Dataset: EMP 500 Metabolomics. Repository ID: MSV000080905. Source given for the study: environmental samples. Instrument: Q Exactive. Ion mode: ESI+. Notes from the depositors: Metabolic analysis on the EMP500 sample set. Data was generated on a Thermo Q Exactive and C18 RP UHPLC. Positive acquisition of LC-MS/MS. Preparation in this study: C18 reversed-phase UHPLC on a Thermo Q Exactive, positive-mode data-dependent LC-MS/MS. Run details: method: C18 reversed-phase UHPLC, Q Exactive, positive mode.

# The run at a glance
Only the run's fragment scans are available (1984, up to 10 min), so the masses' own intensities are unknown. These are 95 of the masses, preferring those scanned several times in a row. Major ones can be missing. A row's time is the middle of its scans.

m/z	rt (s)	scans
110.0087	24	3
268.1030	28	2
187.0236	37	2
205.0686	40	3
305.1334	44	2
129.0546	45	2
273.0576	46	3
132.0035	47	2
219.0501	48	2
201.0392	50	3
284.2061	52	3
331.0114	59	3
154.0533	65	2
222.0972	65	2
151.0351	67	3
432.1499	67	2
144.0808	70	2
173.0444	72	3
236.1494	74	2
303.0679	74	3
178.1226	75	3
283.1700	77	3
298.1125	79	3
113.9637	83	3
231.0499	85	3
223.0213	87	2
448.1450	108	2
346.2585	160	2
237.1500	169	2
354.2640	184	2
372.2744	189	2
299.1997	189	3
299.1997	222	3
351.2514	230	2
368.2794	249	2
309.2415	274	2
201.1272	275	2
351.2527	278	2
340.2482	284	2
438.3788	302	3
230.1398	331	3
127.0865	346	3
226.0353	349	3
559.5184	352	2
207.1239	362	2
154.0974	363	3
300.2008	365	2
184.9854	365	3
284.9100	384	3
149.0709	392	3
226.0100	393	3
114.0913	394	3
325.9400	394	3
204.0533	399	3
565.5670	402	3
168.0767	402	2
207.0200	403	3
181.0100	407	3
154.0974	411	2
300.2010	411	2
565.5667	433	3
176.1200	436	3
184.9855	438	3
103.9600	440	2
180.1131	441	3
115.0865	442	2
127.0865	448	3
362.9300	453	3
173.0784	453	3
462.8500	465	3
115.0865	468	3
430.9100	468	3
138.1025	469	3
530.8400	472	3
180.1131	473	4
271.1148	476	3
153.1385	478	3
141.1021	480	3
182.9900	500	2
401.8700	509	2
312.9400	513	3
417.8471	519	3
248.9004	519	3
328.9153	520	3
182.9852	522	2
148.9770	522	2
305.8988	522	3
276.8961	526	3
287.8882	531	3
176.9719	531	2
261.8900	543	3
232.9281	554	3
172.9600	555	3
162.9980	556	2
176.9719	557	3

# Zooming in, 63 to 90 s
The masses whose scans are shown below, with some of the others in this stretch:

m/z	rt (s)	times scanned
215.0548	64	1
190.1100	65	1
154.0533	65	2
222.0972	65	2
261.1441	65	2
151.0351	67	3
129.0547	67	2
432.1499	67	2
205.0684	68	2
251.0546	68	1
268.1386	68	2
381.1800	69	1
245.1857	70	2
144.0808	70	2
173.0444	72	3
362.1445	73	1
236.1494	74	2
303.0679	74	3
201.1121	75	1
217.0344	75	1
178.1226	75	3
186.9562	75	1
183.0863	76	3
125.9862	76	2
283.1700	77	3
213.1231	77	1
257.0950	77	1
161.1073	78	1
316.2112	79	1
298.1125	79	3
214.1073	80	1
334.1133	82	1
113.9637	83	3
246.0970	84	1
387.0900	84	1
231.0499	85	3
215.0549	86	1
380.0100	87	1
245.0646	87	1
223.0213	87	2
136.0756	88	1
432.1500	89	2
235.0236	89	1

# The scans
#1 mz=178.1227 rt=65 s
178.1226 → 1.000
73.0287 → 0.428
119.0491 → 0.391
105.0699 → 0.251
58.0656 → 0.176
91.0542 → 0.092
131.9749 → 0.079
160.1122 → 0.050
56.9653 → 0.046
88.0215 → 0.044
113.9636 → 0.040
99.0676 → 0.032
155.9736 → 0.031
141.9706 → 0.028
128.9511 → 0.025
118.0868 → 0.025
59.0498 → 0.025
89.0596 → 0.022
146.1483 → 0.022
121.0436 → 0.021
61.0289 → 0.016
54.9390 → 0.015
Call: Tentative composition C11H16NO+.
Possible structures for C11H16NO [M]+ (probability):
trimethyl(phenacyl)azanium, C[N+](C)(C)CC(=O)c1ccccc1: 0.26
(2-formylphenyl)methyl-trimethylazanium, C[N+](C)(C)Cc1ccccc1C=O: 0.20
(3-formylphenyl)methyl-trimethylazanium, C[N+](C)(C)Cc1cccc(C=O)c1: 0.05
(4-formylphenyl)methyl-trimethylazanium, C[N+](C)(C)Cc1ccc(C=O)cc1: 0.05
not listed: 0.44
Peak formulas, by exact mass:
58.0656 = C3H8N+
59.0498 = C3H7O+
91.0542 = C7H7+
105.0699 = C8H9+
119.0491 = C8H7O+
160.1122 = C11H14N+
178.1226 = precursor

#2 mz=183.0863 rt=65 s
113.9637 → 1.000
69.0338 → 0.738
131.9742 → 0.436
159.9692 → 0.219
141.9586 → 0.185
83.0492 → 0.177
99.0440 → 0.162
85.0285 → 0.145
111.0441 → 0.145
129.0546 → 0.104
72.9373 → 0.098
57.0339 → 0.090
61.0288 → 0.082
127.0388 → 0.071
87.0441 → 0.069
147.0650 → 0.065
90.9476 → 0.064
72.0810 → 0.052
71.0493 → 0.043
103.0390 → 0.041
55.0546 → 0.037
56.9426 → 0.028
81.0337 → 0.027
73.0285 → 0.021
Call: Ion formula C6H15O6+; adduct and structure open. Some main peaks are unassigned, so the spectrum may be mixed.

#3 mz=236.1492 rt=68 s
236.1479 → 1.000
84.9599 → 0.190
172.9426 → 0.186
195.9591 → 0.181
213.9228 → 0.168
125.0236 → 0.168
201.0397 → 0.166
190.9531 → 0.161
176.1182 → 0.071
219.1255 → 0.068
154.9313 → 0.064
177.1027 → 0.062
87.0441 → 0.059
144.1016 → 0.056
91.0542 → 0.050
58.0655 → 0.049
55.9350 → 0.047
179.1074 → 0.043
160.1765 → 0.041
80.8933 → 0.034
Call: Likely inorganic or metal-containing ion. A better scan would help confirm this.

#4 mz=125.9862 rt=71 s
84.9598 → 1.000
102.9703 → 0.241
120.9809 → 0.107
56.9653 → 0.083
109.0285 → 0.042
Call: Reads as calcium adduct ion (CaC3H4NO2+).

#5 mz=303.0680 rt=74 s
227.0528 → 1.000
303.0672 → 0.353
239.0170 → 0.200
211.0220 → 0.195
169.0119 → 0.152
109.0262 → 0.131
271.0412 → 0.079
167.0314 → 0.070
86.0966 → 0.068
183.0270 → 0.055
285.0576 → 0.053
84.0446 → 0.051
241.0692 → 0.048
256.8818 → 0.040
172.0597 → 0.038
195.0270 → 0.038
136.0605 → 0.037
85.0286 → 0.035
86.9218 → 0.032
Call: C10H16NaO9+; most likely C10H16O9 as [M+Na]+. No structure assigned.
Peak formulas, by exact mass:
109.0262 = C4H6NaO2+
167.0314 = C6H8NaO4+
183.0270 = C6H8NaO5+
211.0220 = C7H8NaO6+
227.0528 = C8H12NaO6+
241.0692 = C9H14NaO6+
271.0412 = C9H12NaO8+
285.0576 = C10H14NaO8+
303.0672 = precursor

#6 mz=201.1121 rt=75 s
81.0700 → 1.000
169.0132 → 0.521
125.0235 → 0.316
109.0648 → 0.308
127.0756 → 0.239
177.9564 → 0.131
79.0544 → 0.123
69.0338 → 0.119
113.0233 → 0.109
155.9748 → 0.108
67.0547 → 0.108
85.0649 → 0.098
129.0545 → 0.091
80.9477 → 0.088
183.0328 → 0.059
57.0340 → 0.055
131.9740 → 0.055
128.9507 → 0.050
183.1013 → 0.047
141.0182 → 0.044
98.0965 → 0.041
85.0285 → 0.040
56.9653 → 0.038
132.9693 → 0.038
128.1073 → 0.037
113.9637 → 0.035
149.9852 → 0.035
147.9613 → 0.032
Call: Tentative composition C10H17O4+.
Peak formulas, by exact mass:
57.0340 = C3H5O+
67.0547 = C5H7+
69.0338 = C4H5O+
79.0544 = C6H7+
81.0700 = C6H9+
85.0649 = C5H9O+
109.0648 = C7H9O+
113.0233 = C5H5O3+
127.0756 = C7H11O2+
129.0545 = C6H9O3+
183.1013 = C10H15O3+

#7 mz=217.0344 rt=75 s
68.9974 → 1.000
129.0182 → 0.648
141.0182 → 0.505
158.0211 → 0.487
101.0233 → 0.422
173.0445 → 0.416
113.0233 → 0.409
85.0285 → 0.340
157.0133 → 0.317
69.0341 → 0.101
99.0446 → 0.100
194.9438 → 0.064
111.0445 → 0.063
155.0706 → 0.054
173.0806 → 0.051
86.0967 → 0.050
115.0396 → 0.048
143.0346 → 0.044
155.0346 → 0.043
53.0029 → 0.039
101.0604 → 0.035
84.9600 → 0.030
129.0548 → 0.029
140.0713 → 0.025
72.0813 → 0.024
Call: Tentative composition C8H9O7+.
Peak formulas, by exact mass:
68.9974 = C3HO2+
69.0341 = C4H5O+
85.0285 = C4H5O2+
99.0446 = C5H7O2+
101.0233 = C4H5O3+
111.0445 = C6H7O2+
113.0233 = C5H5O3+
115.0396 = C5H7O3+
129.0182 = C5H5O4+
141.0182 = C6H5O4+
143.0346 = C6H7O4+
155.0346 = C7H7O4+
157.0133 = C6H5O5+
158.0211 = C6H6O5+•
173.0445 = C7H9O5+

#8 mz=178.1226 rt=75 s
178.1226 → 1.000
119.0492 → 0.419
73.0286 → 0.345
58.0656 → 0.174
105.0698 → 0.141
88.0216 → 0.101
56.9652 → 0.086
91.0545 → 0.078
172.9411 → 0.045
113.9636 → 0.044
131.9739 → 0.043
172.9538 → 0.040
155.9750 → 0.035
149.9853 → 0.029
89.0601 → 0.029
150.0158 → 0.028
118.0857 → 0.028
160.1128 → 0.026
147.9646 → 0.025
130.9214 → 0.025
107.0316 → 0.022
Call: Ion formula C11H16NO+; adduct and structure open.
Peak formulas, by exact mass:
58.0656 = C3H8N+
91.0545 = C7H7+
105.0698 = C8H9+
119.0492 = C8H7O+
160.1128 = C11H14N+
178.1226 = precursor

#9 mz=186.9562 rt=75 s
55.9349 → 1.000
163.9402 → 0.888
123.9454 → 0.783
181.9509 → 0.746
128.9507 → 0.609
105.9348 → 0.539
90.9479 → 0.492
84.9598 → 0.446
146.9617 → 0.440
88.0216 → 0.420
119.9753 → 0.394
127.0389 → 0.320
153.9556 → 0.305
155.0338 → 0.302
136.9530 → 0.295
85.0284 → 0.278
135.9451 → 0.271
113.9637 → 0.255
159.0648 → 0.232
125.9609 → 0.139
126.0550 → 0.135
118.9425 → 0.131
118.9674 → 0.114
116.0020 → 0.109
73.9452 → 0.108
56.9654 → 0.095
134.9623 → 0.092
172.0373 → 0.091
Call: Likely inorganic or metal-containing ion.

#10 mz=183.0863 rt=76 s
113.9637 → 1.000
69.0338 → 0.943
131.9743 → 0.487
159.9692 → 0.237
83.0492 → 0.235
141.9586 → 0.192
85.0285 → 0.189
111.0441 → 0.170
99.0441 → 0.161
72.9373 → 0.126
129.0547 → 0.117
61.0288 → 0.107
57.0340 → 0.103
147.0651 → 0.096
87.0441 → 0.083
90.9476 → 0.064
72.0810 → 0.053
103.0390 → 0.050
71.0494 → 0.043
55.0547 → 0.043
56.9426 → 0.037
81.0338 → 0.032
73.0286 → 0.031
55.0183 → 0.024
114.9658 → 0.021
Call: C6H15O6+; most likely C6H14O6 as [M+H]+. No structure assigned. Some main peaks are unassigned, so the spectrum may be mixed.

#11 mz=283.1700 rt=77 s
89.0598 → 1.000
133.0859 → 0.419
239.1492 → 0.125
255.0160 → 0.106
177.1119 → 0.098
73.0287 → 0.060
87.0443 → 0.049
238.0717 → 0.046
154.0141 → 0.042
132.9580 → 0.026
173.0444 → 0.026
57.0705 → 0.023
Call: By mass alone: 89.0598 C4H9O2+, 73.0287 C3H5O2+. Possible markers: 89.0598 (polyethylene glycol unit).

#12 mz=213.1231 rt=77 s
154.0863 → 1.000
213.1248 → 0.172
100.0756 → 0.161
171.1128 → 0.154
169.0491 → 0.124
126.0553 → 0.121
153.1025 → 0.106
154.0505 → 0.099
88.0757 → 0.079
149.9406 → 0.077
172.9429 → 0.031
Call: C10H17N2O3+; most likely C10H16N2O3 as [M+H]+. No structure assigned.
Possible structures for C10H16N2O3 [M+H]+ (probability):
CC(=O)NCCCN1C(=O)CC(C)C1=O: 0.06
CC(=O)NCC=CC(=O)N1CCOCC1 (in silico): 0.04
not listed: 0.90
Peak formulas, by exact mass:
88.0757 = C4H10NO+
100.0756 = C5H10NO+
126.0553 = C6H8NO2+
153.1025 = C8H13N2O+
154.0505 = C7H8NO3+
154.0863 = C8H12NO2+
171.1128 = C8H15N2O2+
213.1248 = precursor

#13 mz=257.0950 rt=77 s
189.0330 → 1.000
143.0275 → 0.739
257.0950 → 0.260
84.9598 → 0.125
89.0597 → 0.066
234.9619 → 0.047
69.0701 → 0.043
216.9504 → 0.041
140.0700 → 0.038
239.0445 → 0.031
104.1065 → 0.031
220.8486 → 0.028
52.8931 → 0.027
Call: C11H17N2O3S+; most likely C11H16N2O3S as [M+H]+. No structure assigned.
Peak formulas, by exact mass:
69.0701 = C5H9+
143.0275 = C5H7N2OS+
189.0330 = C6H9N2O3S+
257.0950 = precursor

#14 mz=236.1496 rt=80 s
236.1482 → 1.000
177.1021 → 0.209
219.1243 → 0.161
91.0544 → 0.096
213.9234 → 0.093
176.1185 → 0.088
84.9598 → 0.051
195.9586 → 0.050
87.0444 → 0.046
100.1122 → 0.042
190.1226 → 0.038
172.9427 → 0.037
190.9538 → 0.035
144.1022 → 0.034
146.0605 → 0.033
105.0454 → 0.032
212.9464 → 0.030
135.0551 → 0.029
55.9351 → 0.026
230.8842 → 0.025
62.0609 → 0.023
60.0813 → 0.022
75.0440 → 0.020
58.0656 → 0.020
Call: Losses from the precursor: NH3 to 219.1243. By mass alone: 144.1022 C7H14NO2+, 100.1122 C6H14N+, 87.0444 C4H7O2+, 75.0440 C3H7O2+, 62.0609 C2H8NO+, 60.0813 C3H10N+, 58.0656 C3H8N+.

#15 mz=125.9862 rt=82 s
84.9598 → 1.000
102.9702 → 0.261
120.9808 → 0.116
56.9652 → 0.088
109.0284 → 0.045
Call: Reads as calcium adduct ion (CaC3H4NO2+).

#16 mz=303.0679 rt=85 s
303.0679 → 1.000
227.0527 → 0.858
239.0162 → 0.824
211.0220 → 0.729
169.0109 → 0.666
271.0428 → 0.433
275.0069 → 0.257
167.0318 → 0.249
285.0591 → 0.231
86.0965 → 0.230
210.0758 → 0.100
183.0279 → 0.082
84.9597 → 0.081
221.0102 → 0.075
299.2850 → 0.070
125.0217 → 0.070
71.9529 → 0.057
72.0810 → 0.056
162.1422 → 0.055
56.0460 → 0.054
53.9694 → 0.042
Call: Losses from the precursor: CH4O to 271.0428. By mass alone: 86.0965 C5H12N+, 72.0810 C4H10N+. Possible markers: 86.0965 (leucine or isoleucine immonium).

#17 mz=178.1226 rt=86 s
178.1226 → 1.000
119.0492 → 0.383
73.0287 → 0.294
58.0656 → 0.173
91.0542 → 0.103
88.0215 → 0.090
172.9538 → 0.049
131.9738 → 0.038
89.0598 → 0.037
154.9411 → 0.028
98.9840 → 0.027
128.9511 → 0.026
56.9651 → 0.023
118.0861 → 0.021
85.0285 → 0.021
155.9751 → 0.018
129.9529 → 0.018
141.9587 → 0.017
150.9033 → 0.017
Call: Ion formula C11H16NO+; adduct and structure open.
Possible structures for C11H16NO [M]+ (probability):
trimethyl(phenacyl)azanium, C[N+](C)(C)CC(=O)c1ccccc1: 0.40
(2-formylphenyl)methyl-trimethylazanium, C[N+](C)(C)Cc1ccccc1C=O: 0.14
(3-formylphenyl)methyl-trimethylazanium, C[N+](C)(C)Cc1cccc(C=O)c1: 0.10
(4-formylphenyl)methyl-trimethylazanium, C[N+](C)(C)Cc1ccc(C=O)cc1: 0.03
not listed: 0.33
Peak formulas, by exact mass:
58.0656 = C3H8N+
91.0542 = C7H7+
119.0492 = C8H7O+
178.1226 = precursor

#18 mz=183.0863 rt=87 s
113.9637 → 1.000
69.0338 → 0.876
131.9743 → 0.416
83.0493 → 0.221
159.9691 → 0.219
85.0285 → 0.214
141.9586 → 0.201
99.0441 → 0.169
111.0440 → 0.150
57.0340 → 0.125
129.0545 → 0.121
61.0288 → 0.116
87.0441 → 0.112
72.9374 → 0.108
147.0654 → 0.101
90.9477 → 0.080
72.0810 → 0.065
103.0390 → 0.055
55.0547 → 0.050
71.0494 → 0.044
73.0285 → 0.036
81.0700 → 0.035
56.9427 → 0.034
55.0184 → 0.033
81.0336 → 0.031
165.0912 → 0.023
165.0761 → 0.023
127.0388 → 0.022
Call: Ion formula C6H15O6+; adduct and structure open.
Peak formulas, by exact mass:
55.0547 = C4H7+
57.0340 = C3H5O+
61.0288 = C2H5O2+
69.0338 = C4H5O+
71.0494 = C4H7O+
83.0493 = C5H7O+
85.0285 = C4H5O2+
87.0441 = C4H7O2+
99.0441 = C5H7O2+
103.0390 = C4H7O3+
111.0440 = C6H7O2+
129.0545 = C6H9O3+
147.0654 = C6H11O4+

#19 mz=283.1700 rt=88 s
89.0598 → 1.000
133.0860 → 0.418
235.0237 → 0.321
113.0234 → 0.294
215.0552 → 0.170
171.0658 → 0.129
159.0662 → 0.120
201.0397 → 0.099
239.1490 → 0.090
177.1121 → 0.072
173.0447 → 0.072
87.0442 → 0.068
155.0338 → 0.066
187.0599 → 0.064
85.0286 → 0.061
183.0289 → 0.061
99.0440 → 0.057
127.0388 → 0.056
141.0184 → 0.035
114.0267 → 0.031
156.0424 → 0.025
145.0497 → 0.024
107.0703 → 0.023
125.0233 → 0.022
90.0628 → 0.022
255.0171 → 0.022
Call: By mass alone: 133.0860 C6H13O3+, 89.0598 C4H9O2+, 87.0442 C4H7O2+, 85.0286 C4H5O2+. Possible markers: 133.0860 (polyethylene glycol unit), 89.0598 (polyethylene glycol unit).

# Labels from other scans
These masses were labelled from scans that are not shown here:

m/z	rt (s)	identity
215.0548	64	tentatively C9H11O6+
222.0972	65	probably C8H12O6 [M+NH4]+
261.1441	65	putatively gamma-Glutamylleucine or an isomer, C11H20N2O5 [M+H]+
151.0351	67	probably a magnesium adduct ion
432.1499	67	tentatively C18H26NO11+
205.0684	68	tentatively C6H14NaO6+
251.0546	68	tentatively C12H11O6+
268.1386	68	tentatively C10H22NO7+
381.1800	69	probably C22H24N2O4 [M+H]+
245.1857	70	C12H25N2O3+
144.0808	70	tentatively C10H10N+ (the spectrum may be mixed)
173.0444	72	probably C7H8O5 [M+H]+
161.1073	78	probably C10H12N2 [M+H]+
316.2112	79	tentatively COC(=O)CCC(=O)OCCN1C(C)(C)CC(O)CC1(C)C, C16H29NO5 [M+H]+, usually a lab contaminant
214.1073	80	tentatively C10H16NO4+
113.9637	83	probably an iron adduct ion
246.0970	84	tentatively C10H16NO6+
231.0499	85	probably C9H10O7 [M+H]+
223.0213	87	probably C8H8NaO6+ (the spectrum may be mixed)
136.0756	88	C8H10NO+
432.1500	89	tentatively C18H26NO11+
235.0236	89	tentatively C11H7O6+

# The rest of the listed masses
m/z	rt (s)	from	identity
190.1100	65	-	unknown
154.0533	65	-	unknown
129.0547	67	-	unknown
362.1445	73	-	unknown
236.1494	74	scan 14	unknown
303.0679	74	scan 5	probably C10H16O9 [M+Na]+
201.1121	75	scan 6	tentatively C10H17O4+
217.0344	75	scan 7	tentatively C8H9O7+
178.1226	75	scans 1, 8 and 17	tentatively C11H16NO+
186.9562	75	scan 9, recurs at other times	probably an inorganic or metal-containing ion (perhaps background, or a peak's tail)
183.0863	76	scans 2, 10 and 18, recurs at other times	probably C6H14O6 [M+H]+ (the spectrum may be mixed) (perhaps background, or a peak's tail)
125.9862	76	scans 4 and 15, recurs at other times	probably a calcium adduct ion (perhaps background, or a peak's tail)
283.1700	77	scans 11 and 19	unknown
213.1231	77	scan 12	probably C10H16N2O3 [M+H]+
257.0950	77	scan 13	probably C11H16N2O3S [M+H]+
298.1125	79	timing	probably [M+NH4]+ of the molecule that gives 303.0679 (C10H16O9)
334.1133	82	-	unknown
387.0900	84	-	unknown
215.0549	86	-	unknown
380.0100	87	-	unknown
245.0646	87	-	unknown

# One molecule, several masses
- At 74 s, 2 masses probably come from one molecule, C10H16O9: 303.0679 [M+Na]+ and 298.1125 [M+NH4]+.